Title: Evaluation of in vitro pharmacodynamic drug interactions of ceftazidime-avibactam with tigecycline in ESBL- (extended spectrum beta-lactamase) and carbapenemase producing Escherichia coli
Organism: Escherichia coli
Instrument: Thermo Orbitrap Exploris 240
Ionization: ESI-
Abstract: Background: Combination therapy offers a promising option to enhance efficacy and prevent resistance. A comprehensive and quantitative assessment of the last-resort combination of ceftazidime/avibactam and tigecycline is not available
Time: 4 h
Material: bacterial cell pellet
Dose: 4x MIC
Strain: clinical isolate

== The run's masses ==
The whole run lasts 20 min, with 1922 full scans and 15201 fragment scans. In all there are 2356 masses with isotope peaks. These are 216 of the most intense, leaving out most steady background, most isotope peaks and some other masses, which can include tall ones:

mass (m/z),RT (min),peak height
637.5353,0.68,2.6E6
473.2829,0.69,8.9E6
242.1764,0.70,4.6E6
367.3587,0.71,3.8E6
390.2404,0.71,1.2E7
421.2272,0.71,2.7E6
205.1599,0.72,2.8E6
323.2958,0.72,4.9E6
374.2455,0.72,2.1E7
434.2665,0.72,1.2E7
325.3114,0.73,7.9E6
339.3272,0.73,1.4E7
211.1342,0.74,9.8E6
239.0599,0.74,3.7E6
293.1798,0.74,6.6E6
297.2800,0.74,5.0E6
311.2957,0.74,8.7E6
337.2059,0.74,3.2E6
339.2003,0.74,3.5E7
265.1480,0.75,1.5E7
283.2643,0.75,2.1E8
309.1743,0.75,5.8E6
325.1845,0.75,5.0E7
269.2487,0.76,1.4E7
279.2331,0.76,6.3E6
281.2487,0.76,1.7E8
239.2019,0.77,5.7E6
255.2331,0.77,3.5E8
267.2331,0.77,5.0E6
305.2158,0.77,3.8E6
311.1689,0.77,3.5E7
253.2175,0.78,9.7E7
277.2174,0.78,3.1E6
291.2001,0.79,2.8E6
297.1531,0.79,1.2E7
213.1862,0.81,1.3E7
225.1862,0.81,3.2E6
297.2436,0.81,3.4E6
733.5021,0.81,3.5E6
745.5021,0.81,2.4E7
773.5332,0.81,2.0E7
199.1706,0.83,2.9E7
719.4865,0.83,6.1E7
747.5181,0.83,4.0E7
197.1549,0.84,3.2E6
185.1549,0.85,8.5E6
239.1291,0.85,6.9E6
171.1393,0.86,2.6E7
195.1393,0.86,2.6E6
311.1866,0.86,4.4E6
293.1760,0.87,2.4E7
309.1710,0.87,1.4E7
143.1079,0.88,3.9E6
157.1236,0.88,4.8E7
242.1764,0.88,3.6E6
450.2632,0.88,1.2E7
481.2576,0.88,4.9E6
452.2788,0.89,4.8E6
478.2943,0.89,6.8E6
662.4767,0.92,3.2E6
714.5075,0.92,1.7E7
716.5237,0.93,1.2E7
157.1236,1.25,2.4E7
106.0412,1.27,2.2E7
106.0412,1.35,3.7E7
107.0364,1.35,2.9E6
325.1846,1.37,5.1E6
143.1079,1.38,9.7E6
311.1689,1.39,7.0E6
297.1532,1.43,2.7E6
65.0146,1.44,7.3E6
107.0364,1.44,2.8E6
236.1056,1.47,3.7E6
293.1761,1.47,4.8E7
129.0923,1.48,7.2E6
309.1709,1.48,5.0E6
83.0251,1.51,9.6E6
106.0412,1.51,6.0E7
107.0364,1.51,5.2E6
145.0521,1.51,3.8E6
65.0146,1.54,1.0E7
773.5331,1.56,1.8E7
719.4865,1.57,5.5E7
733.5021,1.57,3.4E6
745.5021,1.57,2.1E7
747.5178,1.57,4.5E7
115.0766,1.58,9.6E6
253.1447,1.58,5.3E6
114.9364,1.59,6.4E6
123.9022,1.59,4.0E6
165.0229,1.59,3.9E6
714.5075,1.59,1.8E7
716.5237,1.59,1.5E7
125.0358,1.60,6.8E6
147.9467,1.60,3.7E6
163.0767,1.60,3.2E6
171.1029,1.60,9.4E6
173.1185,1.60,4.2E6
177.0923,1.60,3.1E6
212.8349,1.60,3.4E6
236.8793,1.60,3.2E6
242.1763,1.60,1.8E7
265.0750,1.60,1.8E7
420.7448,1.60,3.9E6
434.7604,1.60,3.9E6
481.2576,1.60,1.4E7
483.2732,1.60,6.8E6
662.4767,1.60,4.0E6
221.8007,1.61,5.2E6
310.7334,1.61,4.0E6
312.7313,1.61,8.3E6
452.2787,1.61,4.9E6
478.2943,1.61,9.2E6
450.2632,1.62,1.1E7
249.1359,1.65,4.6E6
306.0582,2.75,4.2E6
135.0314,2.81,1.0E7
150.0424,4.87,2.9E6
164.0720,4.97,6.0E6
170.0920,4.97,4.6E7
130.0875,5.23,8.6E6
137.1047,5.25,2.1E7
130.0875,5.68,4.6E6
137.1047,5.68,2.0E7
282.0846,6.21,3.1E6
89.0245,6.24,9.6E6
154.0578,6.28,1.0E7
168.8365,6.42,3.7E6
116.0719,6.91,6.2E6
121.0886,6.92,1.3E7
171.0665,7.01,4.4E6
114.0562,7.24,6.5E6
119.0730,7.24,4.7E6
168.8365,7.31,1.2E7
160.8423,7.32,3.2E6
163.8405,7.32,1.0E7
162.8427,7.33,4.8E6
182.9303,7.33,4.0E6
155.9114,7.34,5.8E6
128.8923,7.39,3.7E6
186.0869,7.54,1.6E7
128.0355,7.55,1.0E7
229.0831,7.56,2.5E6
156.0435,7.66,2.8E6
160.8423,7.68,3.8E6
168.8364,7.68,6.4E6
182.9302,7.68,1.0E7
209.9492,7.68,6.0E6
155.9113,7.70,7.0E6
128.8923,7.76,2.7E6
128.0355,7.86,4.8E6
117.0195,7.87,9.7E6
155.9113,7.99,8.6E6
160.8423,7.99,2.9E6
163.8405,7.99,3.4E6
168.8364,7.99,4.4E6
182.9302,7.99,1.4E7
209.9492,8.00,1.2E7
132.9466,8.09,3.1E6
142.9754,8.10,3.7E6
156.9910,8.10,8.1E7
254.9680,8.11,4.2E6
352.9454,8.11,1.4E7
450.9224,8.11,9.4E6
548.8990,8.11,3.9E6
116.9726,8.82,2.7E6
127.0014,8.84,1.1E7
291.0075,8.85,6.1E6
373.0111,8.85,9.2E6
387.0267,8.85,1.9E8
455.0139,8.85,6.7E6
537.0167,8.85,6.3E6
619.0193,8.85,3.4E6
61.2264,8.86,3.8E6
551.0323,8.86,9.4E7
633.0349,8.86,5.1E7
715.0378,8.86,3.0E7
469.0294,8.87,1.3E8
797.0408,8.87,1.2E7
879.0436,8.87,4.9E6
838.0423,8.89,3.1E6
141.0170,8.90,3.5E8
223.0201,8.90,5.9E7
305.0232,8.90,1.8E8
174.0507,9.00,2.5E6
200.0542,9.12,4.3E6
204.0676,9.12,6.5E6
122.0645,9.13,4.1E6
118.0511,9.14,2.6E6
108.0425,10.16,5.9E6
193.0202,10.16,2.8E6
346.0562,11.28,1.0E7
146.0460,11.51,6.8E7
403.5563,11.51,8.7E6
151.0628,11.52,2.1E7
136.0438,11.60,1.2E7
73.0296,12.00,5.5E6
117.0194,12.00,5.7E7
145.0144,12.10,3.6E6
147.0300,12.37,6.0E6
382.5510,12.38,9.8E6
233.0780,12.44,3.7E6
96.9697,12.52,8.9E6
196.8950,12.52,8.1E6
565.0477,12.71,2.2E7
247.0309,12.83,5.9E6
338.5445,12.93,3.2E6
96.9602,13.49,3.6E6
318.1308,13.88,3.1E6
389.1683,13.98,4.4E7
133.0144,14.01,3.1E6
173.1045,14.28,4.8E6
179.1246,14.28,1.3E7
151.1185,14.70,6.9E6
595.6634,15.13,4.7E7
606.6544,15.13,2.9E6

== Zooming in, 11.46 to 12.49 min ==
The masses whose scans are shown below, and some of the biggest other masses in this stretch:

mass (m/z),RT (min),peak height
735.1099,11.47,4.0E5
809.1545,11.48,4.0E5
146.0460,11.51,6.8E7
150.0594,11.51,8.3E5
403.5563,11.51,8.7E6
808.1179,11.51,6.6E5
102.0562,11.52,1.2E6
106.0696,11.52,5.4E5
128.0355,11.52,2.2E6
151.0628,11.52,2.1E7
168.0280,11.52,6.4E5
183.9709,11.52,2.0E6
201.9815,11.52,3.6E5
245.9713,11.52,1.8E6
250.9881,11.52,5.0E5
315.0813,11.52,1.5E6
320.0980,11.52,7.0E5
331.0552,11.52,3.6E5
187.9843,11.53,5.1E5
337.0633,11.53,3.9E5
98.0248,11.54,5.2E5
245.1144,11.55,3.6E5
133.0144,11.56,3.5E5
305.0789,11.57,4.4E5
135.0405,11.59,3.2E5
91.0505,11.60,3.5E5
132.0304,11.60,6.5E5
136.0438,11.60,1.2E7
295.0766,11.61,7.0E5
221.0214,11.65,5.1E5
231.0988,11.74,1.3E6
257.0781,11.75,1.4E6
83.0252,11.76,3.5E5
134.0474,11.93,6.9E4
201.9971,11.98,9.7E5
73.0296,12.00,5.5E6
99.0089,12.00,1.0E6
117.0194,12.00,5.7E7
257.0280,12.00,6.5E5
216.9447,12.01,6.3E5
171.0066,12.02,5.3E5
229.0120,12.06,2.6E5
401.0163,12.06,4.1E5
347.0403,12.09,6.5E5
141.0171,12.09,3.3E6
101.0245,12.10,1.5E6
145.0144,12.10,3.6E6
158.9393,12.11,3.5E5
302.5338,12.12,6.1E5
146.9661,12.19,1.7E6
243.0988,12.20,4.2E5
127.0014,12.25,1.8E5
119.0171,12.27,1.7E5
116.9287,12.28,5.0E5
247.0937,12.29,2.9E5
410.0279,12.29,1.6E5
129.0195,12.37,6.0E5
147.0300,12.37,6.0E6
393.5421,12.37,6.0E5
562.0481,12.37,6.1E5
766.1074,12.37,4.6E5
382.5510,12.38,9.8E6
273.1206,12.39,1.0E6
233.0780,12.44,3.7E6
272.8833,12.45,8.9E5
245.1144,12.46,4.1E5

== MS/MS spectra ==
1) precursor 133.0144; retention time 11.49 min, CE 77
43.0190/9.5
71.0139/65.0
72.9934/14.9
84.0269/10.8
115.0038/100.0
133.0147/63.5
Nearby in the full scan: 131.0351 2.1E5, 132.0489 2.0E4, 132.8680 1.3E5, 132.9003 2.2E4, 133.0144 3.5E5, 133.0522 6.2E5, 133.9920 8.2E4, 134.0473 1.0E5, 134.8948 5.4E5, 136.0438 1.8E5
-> The ion is C4H5O5-.
Peaks: 133.0147 C4H5O5- (precursor); 115.0038 C4H3O4- (H2O lost); 72.9934 C2HO3- (C2H4O2 lost); 71.0139 C3H3O2- (CH2O3 lost); 43.0190 C2H3O- (C2H2O4 lost)

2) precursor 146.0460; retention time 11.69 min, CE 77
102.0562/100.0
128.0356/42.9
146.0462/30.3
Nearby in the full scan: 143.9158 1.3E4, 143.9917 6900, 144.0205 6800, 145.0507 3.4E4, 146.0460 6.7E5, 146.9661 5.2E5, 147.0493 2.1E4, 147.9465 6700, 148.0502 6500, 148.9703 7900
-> The ion is C5H8NO4-.
Peaks: 146.0462 C5H8NO4- (precursor); 128.0356 C5H6NO3- (H2O lost); 102.0562 C4H8NO2- (CO2 lost)

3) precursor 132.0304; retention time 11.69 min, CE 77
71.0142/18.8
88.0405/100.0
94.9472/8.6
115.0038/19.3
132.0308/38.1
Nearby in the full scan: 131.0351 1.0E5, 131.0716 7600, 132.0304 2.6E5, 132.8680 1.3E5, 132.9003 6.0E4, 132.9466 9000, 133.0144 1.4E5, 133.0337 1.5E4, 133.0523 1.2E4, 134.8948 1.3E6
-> Best structure, with high confidence: Aspartic acid, NC(CC(=O)O)C(=O)O (C4H7NO4, [M-H]-). Class: Carboxylic acids and derivatives.
Structure candidates for C4H7NO4 [M-H]-, most likely first: Aspartic acid, NC(CC(=O)O)C(=O)O (97%); not listed (3%)
Peaks: 132.0308 C4H6NO4- (precursor); 115.0038 C4H3O4- (NH3 lost); 88.0405 C3H6NO2- (CO2 lost); 71.0142 C3H3O2- (CH3NO2 lost)

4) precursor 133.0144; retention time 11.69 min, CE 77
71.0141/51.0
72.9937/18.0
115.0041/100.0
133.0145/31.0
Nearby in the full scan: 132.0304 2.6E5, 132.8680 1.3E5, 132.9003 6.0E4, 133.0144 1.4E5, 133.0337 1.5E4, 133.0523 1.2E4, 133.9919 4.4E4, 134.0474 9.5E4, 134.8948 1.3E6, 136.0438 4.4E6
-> The ion is C4H5O5-. Class: Hydroxy acids and derivatives.
Peaks: 133.0145 C4H5O5- (precursor); 115.0041 C4H3O4- (H2O lost); 72.9937 C2HO3- (C2H4O2 lost); 71.0141 C3H3O2- (CH2O3 lost)

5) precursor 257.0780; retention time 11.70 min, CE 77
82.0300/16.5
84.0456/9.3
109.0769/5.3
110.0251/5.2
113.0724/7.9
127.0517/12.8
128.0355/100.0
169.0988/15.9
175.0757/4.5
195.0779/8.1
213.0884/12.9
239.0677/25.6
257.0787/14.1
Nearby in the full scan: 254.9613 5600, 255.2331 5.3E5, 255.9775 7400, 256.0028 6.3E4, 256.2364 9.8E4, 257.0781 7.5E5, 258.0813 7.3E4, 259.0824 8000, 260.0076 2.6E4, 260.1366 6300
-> The ion is C10H13N2O6-. Class: Carboxylic acids and derivatives.
Peaks: 257.0787 C10H13N2O6- (precursor); 239.0677 C10H11N2O5- (H2O lost); 213.0884 C9H13N2O4- (CO2 lost); 195.0779 C9H11N2O3- (CH2O3 lost); 169.0988 C8H13N2O2- (C2O4 lost); 128.0355 C5H6NO3-; 127.0517 C5H7N2O2-; 113.0724 C5H9N2O-; 110.0251 C5H4NO2-; 109.0769 C6H9N2-; 84.0456 C4H6NO-; 82.0300 C4H4NO-

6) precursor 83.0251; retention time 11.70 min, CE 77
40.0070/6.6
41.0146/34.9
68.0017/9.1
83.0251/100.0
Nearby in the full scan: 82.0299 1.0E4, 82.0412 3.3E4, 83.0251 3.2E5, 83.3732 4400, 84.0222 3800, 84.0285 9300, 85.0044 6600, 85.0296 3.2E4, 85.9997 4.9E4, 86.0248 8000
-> Likely formula C3H4N2O ([M-H]-, ion C3H3N2O-).
Structure candidates for C3H4N2O [M-H]-, most likely first: N-cyanoacetamide, CC(=O)NC#N (43%); not listed (57%)
Peaks: 83.0251 C3H3N2O- (precursor); 68.0017 C2N2O-•

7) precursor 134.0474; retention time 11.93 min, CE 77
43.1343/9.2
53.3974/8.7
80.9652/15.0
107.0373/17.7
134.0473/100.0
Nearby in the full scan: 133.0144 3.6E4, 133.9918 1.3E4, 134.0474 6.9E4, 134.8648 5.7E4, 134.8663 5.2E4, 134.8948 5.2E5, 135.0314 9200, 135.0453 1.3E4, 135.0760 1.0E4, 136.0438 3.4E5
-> The ion is C5H4N5-. This scan alone may not settle the call.

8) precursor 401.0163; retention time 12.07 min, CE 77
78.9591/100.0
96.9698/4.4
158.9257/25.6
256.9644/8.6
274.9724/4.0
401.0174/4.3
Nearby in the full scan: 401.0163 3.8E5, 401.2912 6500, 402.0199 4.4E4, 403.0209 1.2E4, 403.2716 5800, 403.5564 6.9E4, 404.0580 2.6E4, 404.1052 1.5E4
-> TDP, C10H16N2O11P2, [M-H]-, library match (level 2). SMILES Cc1cn(C2CC(O)C(COP(=O)(O)OP(=O)(O)O)O2)c(=O)[nH]c1=O. (Pyrimidine nucleotides).
Peaks: 401.0174 C10H15N2O11P2- (precursor); 96.9698 H2O4P- dihydrogen phosphate; 78.9591 O3P- metaphosphate

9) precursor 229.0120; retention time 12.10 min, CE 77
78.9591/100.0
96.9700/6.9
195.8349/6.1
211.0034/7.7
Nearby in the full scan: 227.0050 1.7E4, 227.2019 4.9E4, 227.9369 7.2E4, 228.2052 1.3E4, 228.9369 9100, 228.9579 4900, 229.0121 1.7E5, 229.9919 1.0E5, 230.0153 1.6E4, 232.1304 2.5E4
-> Likely formula C5H11O8P ([M-H]-, ion C5H10O8P-).
Structure candidates for C5H11O8P [M-H]-, most likely first: Ribulose 5-phosphate, O=C(CO)C(O)C(O)COP(=O)(O)O (16%); Ribose 5-phosphate, O=P(O)(O)OCC1OC(O)C(O)C1O (8%); ribose 1-phosphate, O=P(O)(O)OC1OC(CO)C(O)C1O (5%); not listed (71%)
Peaks: 96.9700 H2O4P-; 78.9591 O3P-

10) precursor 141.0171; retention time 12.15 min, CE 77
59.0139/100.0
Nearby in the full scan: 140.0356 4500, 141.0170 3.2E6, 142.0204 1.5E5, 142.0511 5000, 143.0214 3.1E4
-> The ion is C4H6NaO4-. This ion alone may not settle the call.
Peaks: 59.0139 C2H3O2- (C2H3NaO2 lost)

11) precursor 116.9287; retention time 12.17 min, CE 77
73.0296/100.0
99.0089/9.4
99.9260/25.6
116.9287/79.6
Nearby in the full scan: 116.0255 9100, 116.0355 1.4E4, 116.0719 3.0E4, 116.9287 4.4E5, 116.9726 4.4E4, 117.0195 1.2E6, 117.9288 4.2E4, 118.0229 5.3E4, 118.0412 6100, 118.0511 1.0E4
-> Unassigned. The spectrum may be mixed.

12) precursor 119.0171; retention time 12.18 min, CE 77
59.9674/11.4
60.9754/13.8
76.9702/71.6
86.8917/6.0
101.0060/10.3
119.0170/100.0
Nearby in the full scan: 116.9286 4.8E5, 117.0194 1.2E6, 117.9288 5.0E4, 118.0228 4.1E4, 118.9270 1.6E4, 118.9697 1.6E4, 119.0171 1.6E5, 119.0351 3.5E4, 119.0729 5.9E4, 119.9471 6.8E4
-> Best ion formula, uncertain: C4H7O2S-. Class: Sulfonyls.
Peaks: 119.0170 C4H7O2S- (precursor); 101.0060 C4H5OS- (H2O lost); 76.9702 CHO2S- (C3H6 lost); 60.9754 CHOS- (C3H6O lost)

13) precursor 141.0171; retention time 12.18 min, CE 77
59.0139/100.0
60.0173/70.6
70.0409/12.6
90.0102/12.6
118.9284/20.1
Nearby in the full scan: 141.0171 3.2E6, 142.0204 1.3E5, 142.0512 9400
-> Best ion formula, uncertain: C4H6NaO4-. This ion alone may not settle the call. Some main peaks are unassigned, so the spectrum may be mixed.

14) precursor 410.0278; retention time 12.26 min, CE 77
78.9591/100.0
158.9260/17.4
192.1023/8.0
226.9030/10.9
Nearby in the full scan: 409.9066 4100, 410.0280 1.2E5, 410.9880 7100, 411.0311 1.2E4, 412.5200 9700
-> 2'-deoxyadenosine 5'-diphosphate, Nc1ncnc2c1ncn2C1CC(O)C(COP(=O)(O)OP(=O)(O)O)O1 or a close isomer (C10H15N5O9P2, [M-H]-).
Structure candidates for C10H15N5O9P2 [M-H]-, most likely first: 2'-deoxyadenosine 5'-diphosphate, Nc1ncnc2c1ncn2C1CC(O)C(COP(=O)(O)OP(=O)(O)O)O1 (48%); Nc1ncnc2c1ncn2C1OC(COP(=O)(O)OP(=O)(O)O)CC1O (9%); Nc1ncnc2c1ncn2C1CC(OP(=O)(O)OP(=O)(O)O)C(CO)O1 (9%); Nc1ncnc2c1ncn2C1OC(COP(=O)(O)OP(=O)(O)O)C1CO (4%); COP(=O)(OC1OC(n2cnc3c(N)ncnc32)CC1O)OP(=O)(O)O (4%); not listed (26%)
Peaks: 78.9591 O3P-

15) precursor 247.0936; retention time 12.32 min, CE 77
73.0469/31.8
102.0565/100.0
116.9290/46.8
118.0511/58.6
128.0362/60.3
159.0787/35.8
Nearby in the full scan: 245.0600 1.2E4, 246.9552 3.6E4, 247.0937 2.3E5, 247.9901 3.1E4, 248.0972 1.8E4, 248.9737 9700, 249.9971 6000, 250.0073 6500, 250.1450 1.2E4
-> The ion is C9H15N2O6-. Class: Carboxylic acids and derivatives.
Peaks: 128.0362 C5H6NO3-; 118.0511 C4H8NO3-; 102.0565 C4H8NO2-

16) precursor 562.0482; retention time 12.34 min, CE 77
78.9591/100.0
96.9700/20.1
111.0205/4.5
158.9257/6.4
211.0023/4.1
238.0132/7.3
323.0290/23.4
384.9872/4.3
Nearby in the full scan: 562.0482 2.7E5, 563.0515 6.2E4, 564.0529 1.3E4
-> Likely formula C15H23N3O16P2 ([M-H]-, ion C15H22N3O16P2-). Class: Pyrimidine nucleotides.
Structure candidates for C15H23N3O16P2 [M-H]-, most likely first: UDP-4-deoxy-4-formamido-arabinopyranose, O=CNC1COC(OP(=O)(O)OP(=O)(O)OCC2OC(n3ccc(=O)[nH]c3=O)C(O)C2O)C(O)C1O (15%); not listed (85%)
Peaks: 323.0290 C9H12N2O9P-; 238.0132 C6H9NO7P-; 211.0023 C5H8O7P-; 111.0205 C4H3N2O2-; 96.9700 H2O4P-; 78.9591 O3P-

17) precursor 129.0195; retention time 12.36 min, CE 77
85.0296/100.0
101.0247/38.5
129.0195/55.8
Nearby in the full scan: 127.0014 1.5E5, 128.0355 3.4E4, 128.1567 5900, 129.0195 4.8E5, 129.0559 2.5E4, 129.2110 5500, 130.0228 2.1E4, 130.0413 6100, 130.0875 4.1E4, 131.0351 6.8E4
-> Likely formula C5H6O4 ([M-H]-, ion C5H5O4-).
Structure candidates for C5H6O4 [M-H]-, most likely first: Citraconic acid, CC(=CC(=O)O)C(=O)O (42%); 2-methyl-3,4-dioxobutanoic acid, CC(C(=O)O)C(=O)C=O (7%); O=C1CCC(C(=O)O)O1 (4%); 2,5-dioxopentanoic acid, O=CCCC(=O)C(=O)O (4%); not listed (43%)
Peaks: 129.0195 C5H5O4- (precursor); 101.0247 C4H5O3- (CO lost); 85.0296 C4H5O2- (CO2 lost)

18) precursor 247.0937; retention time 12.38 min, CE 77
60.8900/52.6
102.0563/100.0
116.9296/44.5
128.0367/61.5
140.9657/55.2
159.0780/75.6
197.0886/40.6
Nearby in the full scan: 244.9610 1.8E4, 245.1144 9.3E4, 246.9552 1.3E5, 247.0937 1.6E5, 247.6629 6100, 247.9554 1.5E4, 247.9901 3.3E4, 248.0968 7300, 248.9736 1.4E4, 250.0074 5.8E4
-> The ion is C9H15N2O6-. This scan alone may not settle the call.

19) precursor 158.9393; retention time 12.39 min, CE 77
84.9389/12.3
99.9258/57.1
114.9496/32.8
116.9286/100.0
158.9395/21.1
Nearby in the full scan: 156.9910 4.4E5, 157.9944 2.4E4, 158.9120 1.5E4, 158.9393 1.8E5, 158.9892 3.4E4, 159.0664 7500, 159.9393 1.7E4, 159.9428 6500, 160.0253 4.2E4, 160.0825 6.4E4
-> Reads as metal adduct ion.

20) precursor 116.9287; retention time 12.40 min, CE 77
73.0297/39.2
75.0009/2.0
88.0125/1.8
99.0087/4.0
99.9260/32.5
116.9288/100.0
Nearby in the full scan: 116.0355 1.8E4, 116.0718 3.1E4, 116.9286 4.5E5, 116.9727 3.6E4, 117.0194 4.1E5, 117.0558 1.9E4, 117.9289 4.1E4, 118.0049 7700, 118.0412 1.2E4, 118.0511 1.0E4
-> No confident match or formula. The spectrum may be mixed.

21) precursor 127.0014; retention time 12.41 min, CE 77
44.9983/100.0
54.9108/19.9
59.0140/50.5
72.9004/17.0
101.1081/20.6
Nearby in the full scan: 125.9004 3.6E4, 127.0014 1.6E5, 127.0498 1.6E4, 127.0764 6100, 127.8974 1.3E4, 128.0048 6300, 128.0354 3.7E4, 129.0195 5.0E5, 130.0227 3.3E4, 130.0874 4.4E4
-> Likely salt cluster ion: C3H4O4Na-. This scan alone may not settle the call.

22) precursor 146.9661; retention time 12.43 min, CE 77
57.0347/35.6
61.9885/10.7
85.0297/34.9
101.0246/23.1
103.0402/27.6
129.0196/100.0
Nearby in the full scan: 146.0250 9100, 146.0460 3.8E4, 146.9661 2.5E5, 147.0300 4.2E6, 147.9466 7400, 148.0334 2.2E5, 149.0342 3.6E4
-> No annotation. The spectrum may be mixed.

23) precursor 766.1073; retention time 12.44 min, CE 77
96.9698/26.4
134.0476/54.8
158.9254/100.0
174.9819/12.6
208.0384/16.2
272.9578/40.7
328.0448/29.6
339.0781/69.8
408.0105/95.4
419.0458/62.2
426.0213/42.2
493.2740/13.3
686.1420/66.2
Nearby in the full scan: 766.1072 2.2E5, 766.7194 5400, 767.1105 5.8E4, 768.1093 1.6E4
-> Likely Coenzyme a, CC(C)(COP(=O)(O)OP(=O)(O)OCC1OC(n2cnc3c(N)ncnc32)C(O)C1OP(=O)(O)O)C(O)C(=O)NCCC(=O)NCCS (C21H36N7O16P3S, [M-H]-). Class: Purine nucleotides.
Structure candidates for C21H36N7O16P3S [M-H]-, most likely first: Coenzyme a, CC(C)(COP(=O)(O)OP(=O)(O)OCC1OC(n2cnc3c(N)ncnc32)C(O)C1OP(=O)(O)O)C(O)C(=O)NCCC(=O)NCCS (75%); not listed (25%)
Peaks: 686.1420 C21H34N7O13P2S- (HPO3 lost); 134.0476 C5H4N5- deprotonated adenine; 96.9698 H2O4P- dihydrogen phosphate

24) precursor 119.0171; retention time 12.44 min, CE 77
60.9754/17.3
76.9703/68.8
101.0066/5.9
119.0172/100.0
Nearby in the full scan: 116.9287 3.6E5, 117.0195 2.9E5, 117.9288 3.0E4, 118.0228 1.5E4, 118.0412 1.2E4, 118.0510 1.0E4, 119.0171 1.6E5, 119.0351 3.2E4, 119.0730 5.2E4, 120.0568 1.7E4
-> Best ion formula, uncertain: C4H7O2S-. Class: Sulfonyls.
Peaks: 119.0172 C4H7O2S- (precursor); 101.0066 C4H5OS- (H2O lost); 76.9703 CHO2S- (C3H6 lost); 60.9754 CHOS- (C3H6O lost)

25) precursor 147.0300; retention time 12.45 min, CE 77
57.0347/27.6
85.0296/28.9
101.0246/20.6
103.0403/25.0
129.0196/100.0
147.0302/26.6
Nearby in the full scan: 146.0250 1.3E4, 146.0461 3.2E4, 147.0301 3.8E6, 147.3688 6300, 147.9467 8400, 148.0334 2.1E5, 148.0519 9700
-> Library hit: 2-Hydroxyglutaric acid; C5H8O5; [M-H]-; C(=O)(O)C(O)CCC(=O)O. The isomer 3-Hydroxyglutaric acid (O=C(O)CC(O)CC(=O)O) fits about as well.
Peaks: 147.0302 C5H7O5- (precursor); 129.0196 C5H5O4- (H2O lost); 103.0403 C4H7O3- (CO2 lost); 101.0246 C4H5O3- (CH2O2 lost); 85.0296 C4H5O2- (CH2O3 lost); 57.0347 C3H5O- (C2H2O4 lost)

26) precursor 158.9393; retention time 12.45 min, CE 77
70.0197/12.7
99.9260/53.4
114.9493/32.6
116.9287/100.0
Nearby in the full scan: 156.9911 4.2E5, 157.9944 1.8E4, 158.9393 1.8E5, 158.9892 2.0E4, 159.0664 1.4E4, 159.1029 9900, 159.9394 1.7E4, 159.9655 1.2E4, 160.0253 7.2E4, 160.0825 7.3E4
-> Reads as metal adduct ion.

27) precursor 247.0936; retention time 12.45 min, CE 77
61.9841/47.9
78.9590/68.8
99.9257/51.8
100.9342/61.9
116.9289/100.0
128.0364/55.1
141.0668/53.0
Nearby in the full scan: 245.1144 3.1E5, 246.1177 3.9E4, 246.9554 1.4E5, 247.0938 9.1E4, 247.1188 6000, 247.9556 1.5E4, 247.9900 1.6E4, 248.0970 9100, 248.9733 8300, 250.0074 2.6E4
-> The ion is C9H15N2O6-. This scan alone may not settle the call. Some main peaks are unassigned, so the spectrum may be mixed. The spectrum may be mixed.

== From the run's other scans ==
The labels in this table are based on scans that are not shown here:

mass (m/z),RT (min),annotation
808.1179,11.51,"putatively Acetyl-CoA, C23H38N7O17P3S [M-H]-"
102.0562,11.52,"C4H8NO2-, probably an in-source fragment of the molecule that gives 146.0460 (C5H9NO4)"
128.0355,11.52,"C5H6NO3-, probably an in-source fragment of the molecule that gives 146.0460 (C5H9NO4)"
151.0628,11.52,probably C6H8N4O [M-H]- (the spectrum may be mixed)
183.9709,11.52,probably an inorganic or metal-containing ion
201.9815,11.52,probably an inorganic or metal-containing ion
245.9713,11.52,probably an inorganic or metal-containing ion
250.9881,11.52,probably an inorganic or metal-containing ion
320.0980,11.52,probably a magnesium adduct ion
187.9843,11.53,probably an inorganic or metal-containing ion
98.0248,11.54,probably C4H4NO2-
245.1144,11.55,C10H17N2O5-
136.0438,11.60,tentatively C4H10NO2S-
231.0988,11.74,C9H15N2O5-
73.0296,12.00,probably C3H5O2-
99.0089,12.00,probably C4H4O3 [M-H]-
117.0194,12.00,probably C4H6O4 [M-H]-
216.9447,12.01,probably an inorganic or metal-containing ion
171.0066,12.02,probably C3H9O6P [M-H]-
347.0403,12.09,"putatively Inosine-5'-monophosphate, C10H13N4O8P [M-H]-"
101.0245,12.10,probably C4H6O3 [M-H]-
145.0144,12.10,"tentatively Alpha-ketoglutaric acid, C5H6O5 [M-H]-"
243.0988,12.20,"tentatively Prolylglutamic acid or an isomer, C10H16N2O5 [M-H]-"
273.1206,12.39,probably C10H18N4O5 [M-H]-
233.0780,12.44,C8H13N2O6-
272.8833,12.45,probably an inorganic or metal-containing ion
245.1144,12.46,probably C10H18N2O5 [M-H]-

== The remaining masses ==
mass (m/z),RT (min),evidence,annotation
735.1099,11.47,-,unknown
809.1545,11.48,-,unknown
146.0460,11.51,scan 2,"C5H8NO4-, which with 168.0280, 315.0813, 102.0562 and 128.0355 fits [M-H]- of C5H9NO4"
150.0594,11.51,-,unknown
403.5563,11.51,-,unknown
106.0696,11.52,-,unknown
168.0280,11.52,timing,probably [M+Na-2H]- of the molecule that gives 146.0460 (C5H9NO4)
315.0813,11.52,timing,probably [2M+Na-2H]- of the molecule that gives 146.0460 (C5H9NO4)
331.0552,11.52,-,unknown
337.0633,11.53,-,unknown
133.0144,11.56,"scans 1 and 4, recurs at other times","C4H5O5- (perhaps background, or a peak's tail)"
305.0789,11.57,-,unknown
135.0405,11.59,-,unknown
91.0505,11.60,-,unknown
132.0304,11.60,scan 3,"Aspartic acid, C4H7NO4 [M-H]-"
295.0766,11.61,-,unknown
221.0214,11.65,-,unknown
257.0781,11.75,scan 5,C10H13N2O6-
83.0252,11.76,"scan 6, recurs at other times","probably C3H4N2O [M-H]- (perhaps background, or a peak's tail)"
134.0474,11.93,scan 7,probably C5H4N5-
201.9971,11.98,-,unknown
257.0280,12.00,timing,probably [2M+Na-2H]- of the molecule that gives 117.0194 (C4H6O4)
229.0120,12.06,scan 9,probably C5H11O8P [M-H]-
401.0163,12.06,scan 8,"putatively TDP, C10H16N2O11P2 [M-H]-"
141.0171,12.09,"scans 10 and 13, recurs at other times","probably C4H6NaO4- (perhaps background, or a peak's tail)"
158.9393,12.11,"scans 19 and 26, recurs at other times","probably a metal adduct ion (perhaps background, or a peak's tail)"
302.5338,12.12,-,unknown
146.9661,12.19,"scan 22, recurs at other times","unknown (perhaps background, or a peak's tail)"
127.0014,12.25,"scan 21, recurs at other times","probably a salt cluster ion (perhaps background, or a peak's tail)"
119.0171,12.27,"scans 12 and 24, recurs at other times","tentatively C4H7O2S- (perhaps background, or a peak's tail)"
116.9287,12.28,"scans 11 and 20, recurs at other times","unknown (perhaps background, or a peak's tail)"
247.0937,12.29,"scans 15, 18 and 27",C9H15N2O6-
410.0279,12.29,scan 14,"2'-deoxyadenosine 5'-diphosphate or an isomer, C10H15N5O9P2 [M-H]-"
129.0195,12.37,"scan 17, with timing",probably [M-H-H2O]- of the molecule that gives 147.0300 (putatively 2-Hydroxyglutaric acid or an isomer)
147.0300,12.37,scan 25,"putatively 2-Hydroxyglutaric acid or an isomer, C5H8O5 [M-H]-"
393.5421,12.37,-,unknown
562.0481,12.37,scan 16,probably C15H23N3O16P2 [M-H]-
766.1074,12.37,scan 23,"likely Coenzyme a, C21H36N7O16P3S [M-H]-"
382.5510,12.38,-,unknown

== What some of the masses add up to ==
- At 11.51 min, 5 masses probably come from one molecule, C5H9NO4: 146.0460 [M-H]-, 168.0280 [M+Na-2H]-, 315.0813 [2M+Na-2H]-, 102.0562 fragment and 128.0355 fragment.
- At 12.00 min, 2 masses probably come from one molecule, C4H6O4: 117.0194 [M-H]- and 257.0280 [2M+Na-2H]-.
- At 12.37 min, 2 masses probably come from one molecule, putatively 2-Hydroxyglutaric acid or an isomer (C5H8O5): 147.0300 [M-H]- and 129.0195 [M-H-H2O]-.